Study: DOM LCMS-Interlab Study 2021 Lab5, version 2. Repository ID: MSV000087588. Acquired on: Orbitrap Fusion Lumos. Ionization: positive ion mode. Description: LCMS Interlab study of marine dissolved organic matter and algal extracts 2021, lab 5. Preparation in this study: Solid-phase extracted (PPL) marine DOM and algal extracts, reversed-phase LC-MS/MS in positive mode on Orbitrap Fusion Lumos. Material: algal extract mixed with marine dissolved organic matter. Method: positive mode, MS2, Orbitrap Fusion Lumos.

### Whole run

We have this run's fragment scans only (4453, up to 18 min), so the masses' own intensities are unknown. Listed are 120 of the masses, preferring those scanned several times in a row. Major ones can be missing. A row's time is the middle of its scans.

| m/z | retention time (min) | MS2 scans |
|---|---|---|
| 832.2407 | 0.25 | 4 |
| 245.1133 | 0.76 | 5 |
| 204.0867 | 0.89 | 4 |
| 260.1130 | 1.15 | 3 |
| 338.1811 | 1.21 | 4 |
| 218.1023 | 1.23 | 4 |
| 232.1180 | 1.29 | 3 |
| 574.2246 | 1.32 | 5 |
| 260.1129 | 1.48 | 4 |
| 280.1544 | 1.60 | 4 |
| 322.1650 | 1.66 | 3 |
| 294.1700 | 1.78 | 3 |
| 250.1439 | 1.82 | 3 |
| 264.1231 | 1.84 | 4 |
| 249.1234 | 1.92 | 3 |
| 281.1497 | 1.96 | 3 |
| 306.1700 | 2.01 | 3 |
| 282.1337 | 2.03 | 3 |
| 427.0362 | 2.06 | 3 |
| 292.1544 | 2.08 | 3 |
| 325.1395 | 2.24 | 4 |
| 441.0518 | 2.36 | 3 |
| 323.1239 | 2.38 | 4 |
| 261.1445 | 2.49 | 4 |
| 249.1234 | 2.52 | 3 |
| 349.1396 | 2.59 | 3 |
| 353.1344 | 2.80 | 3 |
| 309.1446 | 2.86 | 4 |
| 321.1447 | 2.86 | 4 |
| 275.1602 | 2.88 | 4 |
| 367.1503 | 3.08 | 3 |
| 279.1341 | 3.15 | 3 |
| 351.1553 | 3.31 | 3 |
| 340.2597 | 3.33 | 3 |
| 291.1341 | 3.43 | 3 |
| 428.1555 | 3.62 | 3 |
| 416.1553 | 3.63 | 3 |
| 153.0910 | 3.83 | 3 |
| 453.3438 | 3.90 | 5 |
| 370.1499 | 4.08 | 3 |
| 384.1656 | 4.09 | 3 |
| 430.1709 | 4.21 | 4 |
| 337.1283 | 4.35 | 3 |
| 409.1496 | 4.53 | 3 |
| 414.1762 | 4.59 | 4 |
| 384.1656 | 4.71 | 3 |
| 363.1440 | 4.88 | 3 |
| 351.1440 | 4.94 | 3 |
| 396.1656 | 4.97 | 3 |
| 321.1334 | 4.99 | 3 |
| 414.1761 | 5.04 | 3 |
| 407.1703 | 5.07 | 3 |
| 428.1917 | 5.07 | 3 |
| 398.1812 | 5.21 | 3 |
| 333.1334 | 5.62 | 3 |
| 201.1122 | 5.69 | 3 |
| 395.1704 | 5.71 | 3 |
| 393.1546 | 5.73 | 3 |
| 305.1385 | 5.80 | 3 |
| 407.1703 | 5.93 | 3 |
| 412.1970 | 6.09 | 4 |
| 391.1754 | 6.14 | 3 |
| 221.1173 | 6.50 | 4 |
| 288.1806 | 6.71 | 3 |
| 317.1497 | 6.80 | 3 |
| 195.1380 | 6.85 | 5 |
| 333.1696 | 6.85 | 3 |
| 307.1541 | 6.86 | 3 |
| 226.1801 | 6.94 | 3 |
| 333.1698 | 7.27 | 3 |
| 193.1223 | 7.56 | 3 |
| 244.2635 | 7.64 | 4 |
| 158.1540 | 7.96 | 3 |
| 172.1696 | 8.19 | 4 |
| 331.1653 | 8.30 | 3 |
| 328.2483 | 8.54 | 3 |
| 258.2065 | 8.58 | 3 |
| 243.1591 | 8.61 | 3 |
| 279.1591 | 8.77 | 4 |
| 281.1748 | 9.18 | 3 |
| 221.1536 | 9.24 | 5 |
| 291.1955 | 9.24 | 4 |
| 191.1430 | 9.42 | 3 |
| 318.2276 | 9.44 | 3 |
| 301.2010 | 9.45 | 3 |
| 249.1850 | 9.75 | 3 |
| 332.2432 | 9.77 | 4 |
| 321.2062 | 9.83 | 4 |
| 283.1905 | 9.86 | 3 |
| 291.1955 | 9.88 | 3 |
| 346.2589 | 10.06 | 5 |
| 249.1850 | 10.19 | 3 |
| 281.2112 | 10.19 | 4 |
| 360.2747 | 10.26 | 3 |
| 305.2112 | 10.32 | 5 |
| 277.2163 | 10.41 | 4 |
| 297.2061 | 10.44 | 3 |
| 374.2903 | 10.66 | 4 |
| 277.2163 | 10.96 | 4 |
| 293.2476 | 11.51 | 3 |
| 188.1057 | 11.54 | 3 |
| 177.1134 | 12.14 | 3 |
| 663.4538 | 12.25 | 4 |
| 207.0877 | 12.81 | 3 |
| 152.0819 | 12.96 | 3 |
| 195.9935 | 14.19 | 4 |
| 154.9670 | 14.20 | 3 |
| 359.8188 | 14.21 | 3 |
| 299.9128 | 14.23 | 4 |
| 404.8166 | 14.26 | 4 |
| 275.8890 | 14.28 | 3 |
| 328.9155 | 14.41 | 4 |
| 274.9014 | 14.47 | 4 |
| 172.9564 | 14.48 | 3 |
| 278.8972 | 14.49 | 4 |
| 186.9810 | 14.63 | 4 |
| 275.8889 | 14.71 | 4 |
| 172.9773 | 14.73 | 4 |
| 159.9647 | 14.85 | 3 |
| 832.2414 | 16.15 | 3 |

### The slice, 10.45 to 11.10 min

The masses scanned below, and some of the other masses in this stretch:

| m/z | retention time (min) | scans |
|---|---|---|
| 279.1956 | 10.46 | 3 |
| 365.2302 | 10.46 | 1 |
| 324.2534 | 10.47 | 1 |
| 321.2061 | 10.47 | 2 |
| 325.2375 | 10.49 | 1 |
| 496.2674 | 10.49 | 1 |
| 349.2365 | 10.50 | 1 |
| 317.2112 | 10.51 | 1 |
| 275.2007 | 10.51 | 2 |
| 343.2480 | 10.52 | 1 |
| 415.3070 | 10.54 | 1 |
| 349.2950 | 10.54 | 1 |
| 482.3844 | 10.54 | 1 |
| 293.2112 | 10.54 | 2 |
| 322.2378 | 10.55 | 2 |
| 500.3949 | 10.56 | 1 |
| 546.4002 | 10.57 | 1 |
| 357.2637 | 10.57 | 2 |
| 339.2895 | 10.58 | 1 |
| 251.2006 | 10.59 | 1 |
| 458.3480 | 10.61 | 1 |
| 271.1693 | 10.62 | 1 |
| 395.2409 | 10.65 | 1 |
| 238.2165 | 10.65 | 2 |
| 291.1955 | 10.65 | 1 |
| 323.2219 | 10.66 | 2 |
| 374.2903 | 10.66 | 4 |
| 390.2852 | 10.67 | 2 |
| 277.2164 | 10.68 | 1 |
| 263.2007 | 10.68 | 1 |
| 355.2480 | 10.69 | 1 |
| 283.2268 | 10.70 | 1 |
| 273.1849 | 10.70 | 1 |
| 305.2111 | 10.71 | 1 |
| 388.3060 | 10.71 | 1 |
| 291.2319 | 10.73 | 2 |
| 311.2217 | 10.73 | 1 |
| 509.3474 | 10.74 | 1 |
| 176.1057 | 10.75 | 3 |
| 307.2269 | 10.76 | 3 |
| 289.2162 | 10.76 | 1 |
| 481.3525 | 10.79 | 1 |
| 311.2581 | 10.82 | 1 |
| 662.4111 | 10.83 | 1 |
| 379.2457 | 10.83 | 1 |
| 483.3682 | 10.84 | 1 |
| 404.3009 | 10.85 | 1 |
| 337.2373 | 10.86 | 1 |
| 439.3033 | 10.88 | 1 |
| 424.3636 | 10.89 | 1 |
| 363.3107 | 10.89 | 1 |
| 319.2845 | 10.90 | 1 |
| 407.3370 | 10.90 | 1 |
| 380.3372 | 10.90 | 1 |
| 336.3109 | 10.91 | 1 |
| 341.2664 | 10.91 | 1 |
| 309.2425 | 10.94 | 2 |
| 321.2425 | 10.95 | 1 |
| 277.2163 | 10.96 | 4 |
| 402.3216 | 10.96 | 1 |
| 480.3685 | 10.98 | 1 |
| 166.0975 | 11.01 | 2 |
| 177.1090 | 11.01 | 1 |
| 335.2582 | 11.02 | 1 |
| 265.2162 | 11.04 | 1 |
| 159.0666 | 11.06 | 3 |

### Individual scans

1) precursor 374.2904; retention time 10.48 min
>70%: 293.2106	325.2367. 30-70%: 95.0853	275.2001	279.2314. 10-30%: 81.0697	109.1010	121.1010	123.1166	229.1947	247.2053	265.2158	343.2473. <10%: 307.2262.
Likely formula C20H36O5 ([M+NH4]+, ion C20H40NO5+).
Fragment ions:
- 343.2473 C19H35O5+ (loss of CH5N)
- 325.2367 C19H33O4+
- 307.2262 C19H31O3+
- 293.2106 C18H29O3+
- 279.2314 C18H31O2+
- 275.2001 C18H27O2+
- 265.2158 C17H29O2+
- 247.2053 C17H27O+
- 229.1947 C17H25+
- 123.1166 C9H15+
- 121.1010 C9H13+
- 109.1010 C8H13+
- 95.0853 C7H11+
- 81.0697 C6H9+

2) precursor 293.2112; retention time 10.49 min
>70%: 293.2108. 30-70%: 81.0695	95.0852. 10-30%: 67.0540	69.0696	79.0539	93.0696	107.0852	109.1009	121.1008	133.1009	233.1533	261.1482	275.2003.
Ion formula C18H29O3+; adduct and structure open.
Fragment ions:
- 293.2108 precursor
- 275.2003 C18H27O2+ (loss of H2O)
- 233.1533 C15H21O2+ (loss of C3H8O)
- 133.1009 C10H13+
- 121.1008 C9H13+
- 109.1009 C8H13+
- 107.0852 C8H11+
- 95.0852 C7H11+
- 93.0696 C7H9+
- 81.0695 C6H9+
- 79.0539 C6H7+
- 69.0696 C5H9+
- 67.0540 C5H7+

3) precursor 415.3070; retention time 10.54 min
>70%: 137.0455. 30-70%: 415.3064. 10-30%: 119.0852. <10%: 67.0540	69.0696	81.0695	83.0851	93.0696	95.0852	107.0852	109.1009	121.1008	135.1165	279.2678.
Tentative formulas, best first: C24H39N4O2+, score 0.55. Top candidate: [M+H]+ of C24H38N4O2. Under C24H39N4O2+: assigned ions: 137.0455 C5H5N4O+, 119.0852 C9H11+, 109.1009 C8H13+, 95.0852 C7H11+. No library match.

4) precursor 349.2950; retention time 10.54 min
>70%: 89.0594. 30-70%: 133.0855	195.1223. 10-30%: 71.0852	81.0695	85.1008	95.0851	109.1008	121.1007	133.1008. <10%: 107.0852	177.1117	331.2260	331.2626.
[M+H]+ of C19H40O5; a weak lead is 2-[2-[2-(2-undecoxyethoxy)ethoxy]ethoxy]ethanol, CCCCCCCCCCCOCCOCCOCCOCCO or something close to it.
Fragment ions:
- 195.1223 C8H19O5+
- 133.1008 C10H13+
- 121.1007 C9H13+
- 109.1008 C8H13+
- 107.0852 C8H11+
- 95.0851 C7H11+
- 85.1008 C6H13+
- 81.0695 C6H9+
- 71.0852 C5H11+

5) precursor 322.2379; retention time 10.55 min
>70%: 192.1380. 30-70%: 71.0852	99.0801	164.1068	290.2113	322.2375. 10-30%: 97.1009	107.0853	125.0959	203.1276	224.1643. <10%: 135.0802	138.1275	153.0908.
Likely formula C19H31NO3 ([M+H]+, ion C19H32NO3+).
Fragment ions:
- 322.2375 precursor
- 290.2113 C18H28NO2+ (loss of CH4O)
- 224.1643 C13H22NO2+ (loss of C6H10O)
- 192.1380 C12H18NO+
- 164.1068 C10H14NO+
- 153.0908 C9H13O2+
- 138.1275 C9H16N+
- 135.0802 C9H11O+
- 125.0959 C8H13O+
- 107.0853 C8H11+
- 99.0801 C6H11O+
- 97.1009 C7H13+
- 71.0852 C5H11+

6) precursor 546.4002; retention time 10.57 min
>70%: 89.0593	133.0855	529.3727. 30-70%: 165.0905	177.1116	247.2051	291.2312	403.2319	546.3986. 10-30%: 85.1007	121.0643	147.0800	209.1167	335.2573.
[M+NH4]+ of C29H52O8; a weak lead is CCCCCCCCCc1ccc(OCCOCCOCCOCCOCCOCCOCCO)cc1 or something close to it.
Chance of each structure for C29H52O8 [M+NH4]+:
- CCCCCCCCCc1ccc(OCCOCCOCCOCCOCCOCCOCCO)cc1 22%
- CCCCCCC(C)(C)c1ccc(OCCOCCOCCOCCOCCOCCOCCO)cc1 18%
- other 60%
Fragment ions:
- 546.3986 precursor
- 529.3727 C29H53O8+ (loss of NH3)
- 403.2319 C20H35O8+
- 291.2312 C19H31O2+
- 247.2051 C17H27O+
- 209.1167 C12H17O3+
- 165.0905 C10H13O2+
- 147.0800 C10H11O+
- 121.0643 C8H9O+
- 85.1007 C6H13+

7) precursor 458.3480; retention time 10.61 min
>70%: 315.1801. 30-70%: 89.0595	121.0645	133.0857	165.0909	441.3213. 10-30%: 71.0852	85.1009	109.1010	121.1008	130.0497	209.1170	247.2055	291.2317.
Likely formula C25H44O6 ([M+NH4]+, ion C25H48NO6+). Likely class: Benzene and substituted derivatives.
Chance of each structure for C25H44O6 [M+NH4]+:
- CCCCCCC(C)(C)c1ccc(OCCOCCOCCOCCOCCO)cc1 28%
- CCCCCCCCCc1ccc(OCCOCCOCCOCCOCCO)cc1 14%
- other 58%
Fragment ions:
- 441.3213 C25H45O6+ (loss of NH3)
- 315.1801 C16H27O6+
- 247.2055 C17H27O+
- 209.1170 C12H17O3+
- 165.0909 C10H13O2+
- 121.1008 C9H13+
- 121.0645 C8H9O+
- 109.1010 C8H13+
- 85.1009 C6H13+
- 71.0852 C5H11+

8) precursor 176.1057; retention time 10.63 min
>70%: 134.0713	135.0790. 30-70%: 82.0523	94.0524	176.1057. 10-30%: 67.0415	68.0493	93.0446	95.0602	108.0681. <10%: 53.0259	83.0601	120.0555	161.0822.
By mass alone: 161.0822 C8H9N4+, 134.0713 C7H8N3+, 120.0555 C6H6N3+, 68.0493 C4H6N+. Formula: undetermined. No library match.

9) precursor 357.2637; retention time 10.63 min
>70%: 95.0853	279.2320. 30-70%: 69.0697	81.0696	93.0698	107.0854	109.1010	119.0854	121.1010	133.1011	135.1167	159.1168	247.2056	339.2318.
Likely formula C20H36O5 ([M+H]+, ion C20H37O5+).
Fragment ions:
- 279.2320 C18H31O2+ (loss of C2H6O3)
- 247.2056 C17H27O+
- 159.1168 C12H15+
- 135.1167 C10H15+
- 133.1011 C10H13+
- 121.1010 C9H13+
- 119.0854 C9H11+
- 109.1010 C8H13+
- 107.0854 C8H11+
- 95.0853 C7H11+
- 93.0698 C7H9+
- 81.0696 C6H9+
- 69.0697 C5H9+

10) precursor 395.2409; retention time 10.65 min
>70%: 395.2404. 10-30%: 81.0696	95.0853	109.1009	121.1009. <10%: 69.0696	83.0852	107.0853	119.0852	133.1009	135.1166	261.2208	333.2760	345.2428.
Best ion formula, uncertain: C20H36NaO6+. This ion alone may not settle the call.
Fragment ions:
- 395.2404 precursor
- 261.2208 C18H29O+
- 135.1166 C10H15+
- 133.1009 C10H13+
- 121.1009 C9H13+
- 119.0852 C9H11+
- 109.1009 C8H13+
- 107.0853 C8H11+
- 95.0853 C7H11+
- 83.0852 C6H11+
- 81.0696 C6H9+
- 69.0696 C5H9+

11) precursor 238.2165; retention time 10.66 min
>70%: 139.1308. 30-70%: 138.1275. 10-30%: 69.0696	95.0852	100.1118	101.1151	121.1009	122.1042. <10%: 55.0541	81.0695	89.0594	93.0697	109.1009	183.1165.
Best ion formula, uncertain: C15H28NO+. Some main peaks are unassigned, so the spectrum may be mixed.

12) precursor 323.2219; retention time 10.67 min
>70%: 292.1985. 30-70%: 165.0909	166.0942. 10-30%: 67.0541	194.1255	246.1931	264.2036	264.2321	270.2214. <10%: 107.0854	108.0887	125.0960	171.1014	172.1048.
Ion formula C19H31O4+; adduct and structure open. This scan alone may not settle the call. Some main peaks are unassigned, so the spectrum may be mixed.

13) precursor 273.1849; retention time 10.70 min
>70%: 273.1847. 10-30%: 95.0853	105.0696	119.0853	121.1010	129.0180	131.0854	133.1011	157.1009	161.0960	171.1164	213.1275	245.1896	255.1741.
Ion formula C18H25O2+; adduct and structure open.
Fragment ions:
- 273.1847 precursor
- 255.1741 C18H23O+ (loss of H2O)
- 245.1896 C17H25O+ (loss of CO)
- 213.1275 C15H17O+ (loss of C3H8O)
- 171.1164 C13H15+
- 161.0960 C11H13O+
- 157.1009 C12H13+
- 133.1011 C10H13+
- 131.0854 C10H11+
- 121.1010 C9H13+
- 119.0853 C9H11+
- 105.0696 C8H9+
- 95.0853 C7H11+

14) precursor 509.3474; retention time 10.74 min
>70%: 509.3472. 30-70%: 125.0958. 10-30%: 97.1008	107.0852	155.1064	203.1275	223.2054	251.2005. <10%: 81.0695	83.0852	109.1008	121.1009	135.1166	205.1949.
Best ion formula, uncertain: C29H49O7+.
Fragment ions:
- 509.3472 precursor
- 251.2005 C16H27O2+
- 223.2054 C15H27O+
- 205.1949 C15H25+
- 203.1275 C10H19O4+
- 155.1064 C9H15O2+
- 135.1166 C10H15+
- 125.0958 C8H13O+
- 121.1009 C9H13+
- 109.1008 C8H13+
- 107.0852 C8H11+
- 97.1008 C7H13+
- 83.0852 C6H11+
- 81.0695 C6H9+

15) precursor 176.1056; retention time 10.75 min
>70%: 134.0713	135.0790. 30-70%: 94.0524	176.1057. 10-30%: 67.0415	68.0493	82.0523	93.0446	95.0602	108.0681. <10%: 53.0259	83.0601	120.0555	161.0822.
By mass alone: 161.0822 C8H9N4+, 134.0713 C7H8N3+, 120.0555 C6H6N3+, 68.0493 C4H6N+. Formula: undetermined. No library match.

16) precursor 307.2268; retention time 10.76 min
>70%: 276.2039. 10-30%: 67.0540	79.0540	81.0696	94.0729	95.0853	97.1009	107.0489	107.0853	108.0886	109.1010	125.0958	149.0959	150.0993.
Ion formula C19H31O3+; adduct and structure open. Some main peaks are unassigned, so the spectrum may be mixed.

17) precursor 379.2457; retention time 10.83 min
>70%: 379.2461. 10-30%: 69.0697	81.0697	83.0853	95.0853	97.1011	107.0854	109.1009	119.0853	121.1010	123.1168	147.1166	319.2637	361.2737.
Likely formula C20H36O5 ([M+Na]+, ion C20H36NaO5+). This ion alone may not settle the call.
Fragment ions:
- 379.2461 precursor
- 147.1166 C11H15+
- 123.1168 C9H15+
- 121.1010 C9H13+
- 119.0853 C9H11+
- 109.1009 C8H13+
- 107.0854 C8H11+
- 97.1011 C7H13+
- 95.0853 C7H11+
- 83.0853 C6H11+
- 81.0697 C6H9+
- 69.0697 C5H9+

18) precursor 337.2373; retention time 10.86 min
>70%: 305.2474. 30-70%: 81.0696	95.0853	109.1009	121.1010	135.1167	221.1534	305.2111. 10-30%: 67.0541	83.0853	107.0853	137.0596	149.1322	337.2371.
Likely formula C20H32O4 ([M+H]+, ion C20H33O4+).
Fragment ions:
- 337.2371 precursor
- 305.2111 C19H29O3+ (loss of CH4O)
- 221.1534 C14H21O2+
- 149.1322 C11H17+
- 137.0596 C8H9O2+
- 135.1167 C10H15+
- 121.1010 C9H13+
- 109.1009 C8H13+
- 107.0853 C8H11+
- 95.0853 C7H11+
- 83.0853 C6H11+
- 81.0696 C6H9+
- 67.0541 C5H7+

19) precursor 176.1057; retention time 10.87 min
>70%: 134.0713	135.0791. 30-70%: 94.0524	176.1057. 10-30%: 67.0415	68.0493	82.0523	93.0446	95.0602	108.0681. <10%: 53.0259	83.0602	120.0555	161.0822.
By mass alone: 161.0822 C8H9N4+, 134.0713 C7H8N3+, 120.0555 C6H6N3+, 68.0493 C4H6N+. Formula: undetermined. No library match.

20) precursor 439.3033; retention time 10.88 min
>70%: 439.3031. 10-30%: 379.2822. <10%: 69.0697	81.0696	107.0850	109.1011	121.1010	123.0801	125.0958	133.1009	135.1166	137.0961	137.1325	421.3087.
Neutral losses: C2H4O2 to 379.2822. By mass alone: 137.1325 C10H17+, 137.0961 C9H13O+, 135.1166 C10H15+, 133.1009 C10H13+, 125.0958 C8H13O+, 123.0801 C8H11O+, 121.1010 C9H13+, 109.1011 C8H13+, 107.0850 C8H11+, 81.0696 C6H9+, 69.0697 C5H9+. Tentative formulas, best first: C23H44NaO6+, score 0.09. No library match.

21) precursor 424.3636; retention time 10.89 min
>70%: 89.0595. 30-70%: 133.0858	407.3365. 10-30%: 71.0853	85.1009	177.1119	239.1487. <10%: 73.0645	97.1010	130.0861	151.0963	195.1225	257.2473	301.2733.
[M+NH4]+ of C22H46O6; probably Laureth-5, CCCCCCCCCCCCOCCOCCOCCOCCOCCO or a near isomer.
Fragment ions:
- 407.3365 C22H47O6+ (loss of NH3)
- 239.1487 C10H23O6+
- 195.1225 C8H19O5+
- 151.0963 C6H15O4+
- 85.1009 C6H13+
- 71.0853 C5H11+

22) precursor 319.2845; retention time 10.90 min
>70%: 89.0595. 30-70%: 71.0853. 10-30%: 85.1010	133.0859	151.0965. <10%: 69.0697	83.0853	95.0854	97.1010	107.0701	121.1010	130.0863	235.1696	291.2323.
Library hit: Triethylene Glycol Monododecyl Ether; C18H38O4; [M+H]+; CCCCCCCCCCCCOCCOCCOCCO. Chain isomers are possible.
Fragment ions:
- 151.0965 C6H15O4+
- 107.0701 C4H11O3+
- 97.1010 C7H13+
- 85.1010 C6H13+
- 71.0853 C5H11+

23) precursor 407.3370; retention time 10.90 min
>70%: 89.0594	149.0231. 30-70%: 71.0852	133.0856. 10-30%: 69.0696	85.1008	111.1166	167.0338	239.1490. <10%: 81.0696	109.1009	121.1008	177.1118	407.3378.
Comes out with scan 21, and together they fit one molecule, C22H46O6, as [M+NH4]+ there and [M+H]+ here. That would make the ion C22H47O6+.
Fragment ions:
- 407.3378 precursor
- 239.1490 C10H23O6+
- 121.1008 C9H13+
- 111.1166 C8H15+
- 109.1009 C8H13+
- 85.1008 C6H13+
- 81.0696 C6H9+
- 71.0852 C5H11+
- 69.0696 C5H9+

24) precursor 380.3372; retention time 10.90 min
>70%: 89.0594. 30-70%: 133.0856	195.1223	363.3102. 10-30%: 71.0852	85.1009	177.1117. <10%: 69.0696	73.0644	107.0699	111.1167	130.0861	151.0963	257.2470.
[M+NH4]+ of C20H42O5; probably 3,6,9,12-Tetraoxatetracosan-1-ol, CCCCCCCCCCCCOCCOCCOCCOCCO or a near isomer.
Fragment ions:
- 363.3102 C20H43O5+ (loss of NH3)
- 195.1223 C8H19O5+
- 151.0963 C6H15O4+
- 107.0699 C4H11O3+
- 85.1009 C6H13+
- 71.0852 C5H11+

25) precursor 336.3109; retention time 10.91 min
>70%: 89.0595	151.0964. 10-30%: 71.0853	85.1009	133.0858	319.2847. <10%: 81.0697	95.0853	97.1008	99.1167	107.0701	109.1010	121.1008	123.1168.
Appears at about the same time as scan 22, and together they fit one molecule, C18H38O4, as [M+H]+ there and [M+NH4]+ here. [M+NH4]+ of C18H38O4; probably Triethylene Glycol Monododecyl Ether, CCCCCCCCCCCCOCCOCCOCCO or a near isomer.
Fragment ions:
- 319.2847 C18H39O4+ (loss of NH3)
- 151.0964 C6H15O4+
- 107.0701 C4H11O3+
- 85.1009 C6H13+
- 71.0853 C5H11+

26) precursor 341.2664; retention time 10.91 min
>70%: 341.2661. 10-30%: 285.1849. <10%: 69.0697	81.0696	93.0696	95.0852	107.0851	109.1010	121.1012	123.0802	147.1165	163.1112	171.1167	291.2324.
Appears at about the same time as scan 22, and the two masses fit one molecule, C18H38O4, as [M+H]+ there and [M+Na]+ here. So this ion is probably C18H38NaO4+.
Fragment ions:
- 341.2661 precursor
- 147.1165 C11H15+
- 123.0802 C8H11O+
- 121.1012 C9H13+
- 109.1010 C8H13+
- 107.0851 C8H11+
- 95.0852 C7H11+
- 93.0696 C7H9+
- 81.0696 C6H9+
- 69.0697 C5H9+

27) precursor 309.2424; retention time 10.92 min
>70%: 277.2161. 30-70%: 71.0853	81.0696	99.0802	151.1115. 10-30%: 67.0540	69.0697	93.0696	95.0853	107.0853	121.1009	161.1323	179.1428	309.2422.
Likely the lipid FA 18:3;O methyl ester (C19H32O3, [M+H]+).
Fragment ions:
- 309.2422 precursor
- 277.2161 C18H29O2+ (loss of CH4O)
- 179.1428 C12H19O+
- 161.1323 C12H17+
- 151.1115 C10H15O+
- 121.1009 C9H13+
- 107.0853 C8H11+
- 99.0802 C6H11O+
- 95.0853 C7H11+
- 93.0696 C7H9+
- 81.0696 C6H9+
- 71.0853 C5H11+
- 69.0697 C5H9+
- 67.0540 C5H7+

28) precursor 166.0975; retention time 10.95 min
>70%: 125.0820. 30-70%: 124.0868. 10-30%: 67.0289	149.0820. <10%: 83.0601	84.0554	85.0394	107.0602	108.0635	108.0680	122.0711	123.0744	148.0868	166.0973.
Best ion formula, uncertain: C8H12N3O+. This scan alone may not settle the call.

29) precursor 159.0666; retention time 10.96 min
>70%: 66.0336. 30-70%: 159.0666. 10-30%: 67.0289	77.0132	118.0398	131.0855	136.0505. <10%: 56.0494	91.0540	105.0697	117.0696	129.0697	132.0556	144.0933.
Likely formula C8H6N4 ([M+H]+, ion C8H7N4+).
Fragment ions:
- 159.0666 precursor
- 132.0556 C7H6N3+ (loss of HCN)
- 118.0398 C6H4N3+ (loss of C2H3N)
- 77.0132 C4HN2+ (loss of C4H6N2)
- 67.0289 C3H3N2+ (loss of C5H4N2)
- 66.0336 C4H4N+ (loss of C4H3N3)

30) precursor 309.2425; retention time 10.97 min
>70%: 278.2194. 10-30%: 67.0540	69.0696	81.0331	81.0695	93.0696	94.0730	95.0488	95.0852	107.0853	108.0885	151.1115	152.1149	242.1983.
Ion formula C19H33O3+; adduct and structure open.
Fragment ions:
- 151.1115 C10H15O+
- 107.0853 C8H11+
- 95.0852 C7H11+
- 95.0488 C6H7O+
- 93.0696 C7H9+
- 81.0695 C6H9+
- 81.0331 C5H5O+
- 69.0696 C5H9+
- 67.0540 C5H7+

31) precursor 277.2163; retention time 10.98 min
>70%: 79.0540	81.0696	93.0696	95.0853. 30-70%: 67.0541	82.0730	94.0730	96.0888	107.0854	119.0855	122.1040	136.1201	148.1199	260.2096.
Ion formula C18H29O2+; adduct and structure open. Possibly formed in the source. Some main peaks are unassigned, so the spectrum may be mixed.

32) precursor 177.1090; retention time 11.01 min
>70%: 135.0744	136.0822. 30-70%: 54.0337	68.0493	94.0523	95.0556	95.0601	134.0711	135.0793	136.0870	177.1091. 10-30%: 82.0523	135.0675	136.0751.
By mass alone: 95.0601 C5H7N2+, 68.0493 C4H6N+, 54.0337 C3H4N+. Formula: undetermined. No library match.

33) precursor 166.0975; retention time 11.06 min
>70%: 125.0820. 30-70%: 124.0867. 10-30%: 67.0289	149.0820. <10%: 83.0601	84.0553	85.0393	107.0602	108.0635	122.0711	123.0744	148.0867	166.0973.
Best ion formula, uncertain: C8H12N3O+. The call may need more than this one scan. Some main peaks are unassigned, so the spectrum may be mixed.

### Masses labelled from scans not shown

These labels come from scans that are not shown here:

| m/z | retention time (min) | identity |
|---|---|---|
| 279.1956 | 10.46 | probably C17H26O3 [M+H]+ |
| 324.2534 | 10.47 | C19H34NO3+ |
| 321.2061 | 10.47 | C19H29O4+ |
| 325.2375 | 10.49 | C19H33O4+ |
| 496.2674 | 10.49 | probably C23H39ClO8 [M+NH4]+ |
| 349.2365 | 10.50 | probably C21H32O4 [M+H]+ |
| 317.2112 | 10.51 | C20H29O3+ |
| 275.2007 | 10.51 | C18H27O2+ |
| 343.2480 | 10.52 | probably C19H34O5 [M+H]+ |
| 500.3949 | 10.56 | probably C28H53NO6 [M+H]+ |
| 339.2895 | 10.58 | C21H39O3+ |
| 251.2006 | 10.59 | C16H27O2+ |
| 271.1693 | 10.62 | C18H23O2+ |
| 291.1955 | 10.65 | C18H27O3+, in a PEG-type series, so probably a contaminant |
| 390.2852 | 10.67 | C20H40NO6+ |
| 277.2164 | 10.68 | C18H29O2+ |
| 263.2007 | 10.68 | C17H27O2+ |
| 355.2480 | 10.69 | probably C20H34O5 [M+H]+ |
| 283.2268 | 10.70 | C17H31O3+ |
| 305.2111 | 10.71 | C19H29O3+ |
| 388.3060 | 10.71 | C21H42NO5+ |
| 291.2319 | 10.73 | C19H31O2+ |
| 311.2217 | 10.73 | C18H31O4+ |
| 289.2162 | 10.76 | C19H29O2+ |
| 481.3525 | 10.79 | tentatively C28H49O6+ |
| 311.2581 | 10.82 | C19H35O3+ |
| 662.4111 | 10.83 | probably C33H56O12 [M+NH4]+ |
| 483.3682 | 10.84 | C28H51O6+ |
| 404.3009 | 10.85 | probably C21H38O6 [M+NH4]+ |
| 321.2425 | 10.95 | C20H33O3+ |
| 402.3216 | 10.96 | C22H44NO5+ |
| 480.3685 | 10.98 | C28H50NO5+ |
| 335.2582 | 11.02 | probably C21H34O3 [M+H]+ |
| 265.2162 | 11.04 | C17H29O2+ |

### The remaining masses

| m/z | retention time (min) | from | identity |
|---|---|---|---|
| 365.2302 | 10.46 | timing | probably [M+Na]+ of the molecule that gives 343.2480 (C19H34O5) |
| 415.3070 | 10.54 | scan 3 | unknown |
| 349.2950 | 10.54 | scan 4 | tentatively 2-[2-[2-(2-undecoxyethoxy)ethoxy]ethoxy]ethanol or an isomer, C19H40O5 [M+H]+, usually a lab contaminant |
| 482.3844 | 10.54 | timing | probably [M+H-H2O]+ of the molecule that gives 500.3949 (C28H53NO6) |
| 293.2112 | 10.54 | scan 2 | C18H29O3+ |
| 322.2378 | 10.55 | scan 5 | probably C19H31NO3 [M+H]+ |
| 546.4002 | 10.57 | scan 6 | tentatively CCCCCCCCCc1ccc(OCCOCCOCCOCCOCCOCCOCCO)cc1 or an isomer, C29H52O8 [M+NH4]+, usually a lab contaminant |
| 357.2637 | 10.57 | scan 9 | probably C20H36O5 [M+H]+ |
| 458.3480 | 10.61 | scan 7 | probably C25H44O6 [M+NH4]+ |
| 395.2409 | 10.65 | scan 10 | tentatively C20H36NaO6+ |
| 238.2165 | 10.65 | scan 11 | tentatively C15H28NO+ (the spectrum may be mixed) |
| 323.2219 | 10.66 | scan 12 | probably C19H31O4+ (the spectrum may be mixed) |
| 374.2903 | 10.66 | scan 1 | probably C20H36O5 [M+NH4]+ |
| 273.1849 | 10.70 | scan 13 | C18H25O2+ |
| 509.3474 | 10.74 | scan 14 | tentatively C29H49O7+ |
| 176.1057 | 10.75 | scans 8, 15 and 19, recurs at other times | unknown (perhaps background, or a peak's tail) |
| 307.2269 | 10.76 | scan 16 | probably C19H31O3+ (the spectrum may be mixed) |
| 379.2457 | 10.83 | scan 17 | probably C20H36O5 [M+Na]+ |
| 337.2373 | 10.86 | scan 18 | probably C20H32O4 [M+H]+ |
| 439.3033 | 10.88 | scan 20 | unknown |
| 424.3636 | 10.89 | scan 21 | likely Laureth-5 or an isomer, C22H46O6 [M+NH4]+, usually a lab contaminant |
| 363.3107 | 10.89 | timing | probably [M+H]+ of the molecule that gives 380.3372 (likely 3,6,9,12-Tetraoxatetracosan-1-ol or an isomer), usually a lab contaminant |
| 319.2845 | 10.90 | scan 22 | putatively Triethylene Glycol Monododecyl Ether or an isomer, C18H38O4 [M+H]+, usually a lab contaminant |
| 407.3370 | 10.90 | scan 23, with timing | probably [M+H]+ of the molecule that gives 424.3636 (likely Laureth-5 or an isomer), usually a lab contaminant |
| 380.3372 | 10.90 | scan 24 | likely 3,6,9,12-Tetraoxatetracosan-1-ol or an isomer, C20H42O5 [M+NH4]+, usually a lab contaminant |
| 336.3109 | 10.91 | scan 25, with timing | probably [M+NH4]+ of the molecule that gives 319.2845 (putatively Triethylene Glycol Monododecyl Ether or an isomer), usually a lab contaminant |
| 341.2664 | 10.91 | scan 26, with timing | probably [M+Na]+ of the molecule that gives 319.2845 (putatively Triethylene Glycol Monododecyl Ether or an isomer), usually a lab contaminant |
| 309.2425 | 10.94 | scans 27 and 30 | likely FA 18:3;O methyl ester, C19H32O3 [M+H]+ |
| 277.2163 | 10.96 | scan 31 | probably C18H29O2+ (the spectrum may be mixed) |
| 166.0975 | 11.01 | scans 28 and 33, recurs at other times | tentatively C8H12N3O+ (perhaps background, or a peak's tail) |
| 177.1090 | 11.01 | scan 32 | unknown |
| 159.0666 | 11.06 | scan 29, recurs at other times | probably C8H6N4 [M+H]+ (perhaps background, or a peak's tail) |

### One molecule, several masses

- At 10.52 min, 2 masses probably come from one molecule, C19H34O5: 343.2480 [M+H]+ and 365.2302 [M+Na]+.
- At 10.56 min, 2 masses probably come from one molecule, C28H53NO6: 500.3949 [M+H]+ and 482.3844 [M+H-H2O]+.
- At 10.89 min, 2 masses probably come from one molecule, likely Laureth-5 or an isomer (C22H46O6), usually a lab contaminant: 424.3636 [M+NH4]+ and 407.3370 [M+H]+.
- At 10.90 min, 3 masses probably come from one molecule, putatively Triethylene Glycol Monododecyl Ether or an isomer (C18H38O4), usually a lab contaminant: 319.2845 [M+H]+, 341.2664 [M+Na]+ and 336.3109 [M+NH4]+.
- At 10.90 min, 2 masses probably come from one molecule, likely 3,6,9,12-Tetraoxatetracosan-1-ol or an isomer (C20H42O5), usually a lab contaminant: 380.3372 [M+NH4]+ and 363.3107 [M+H]+.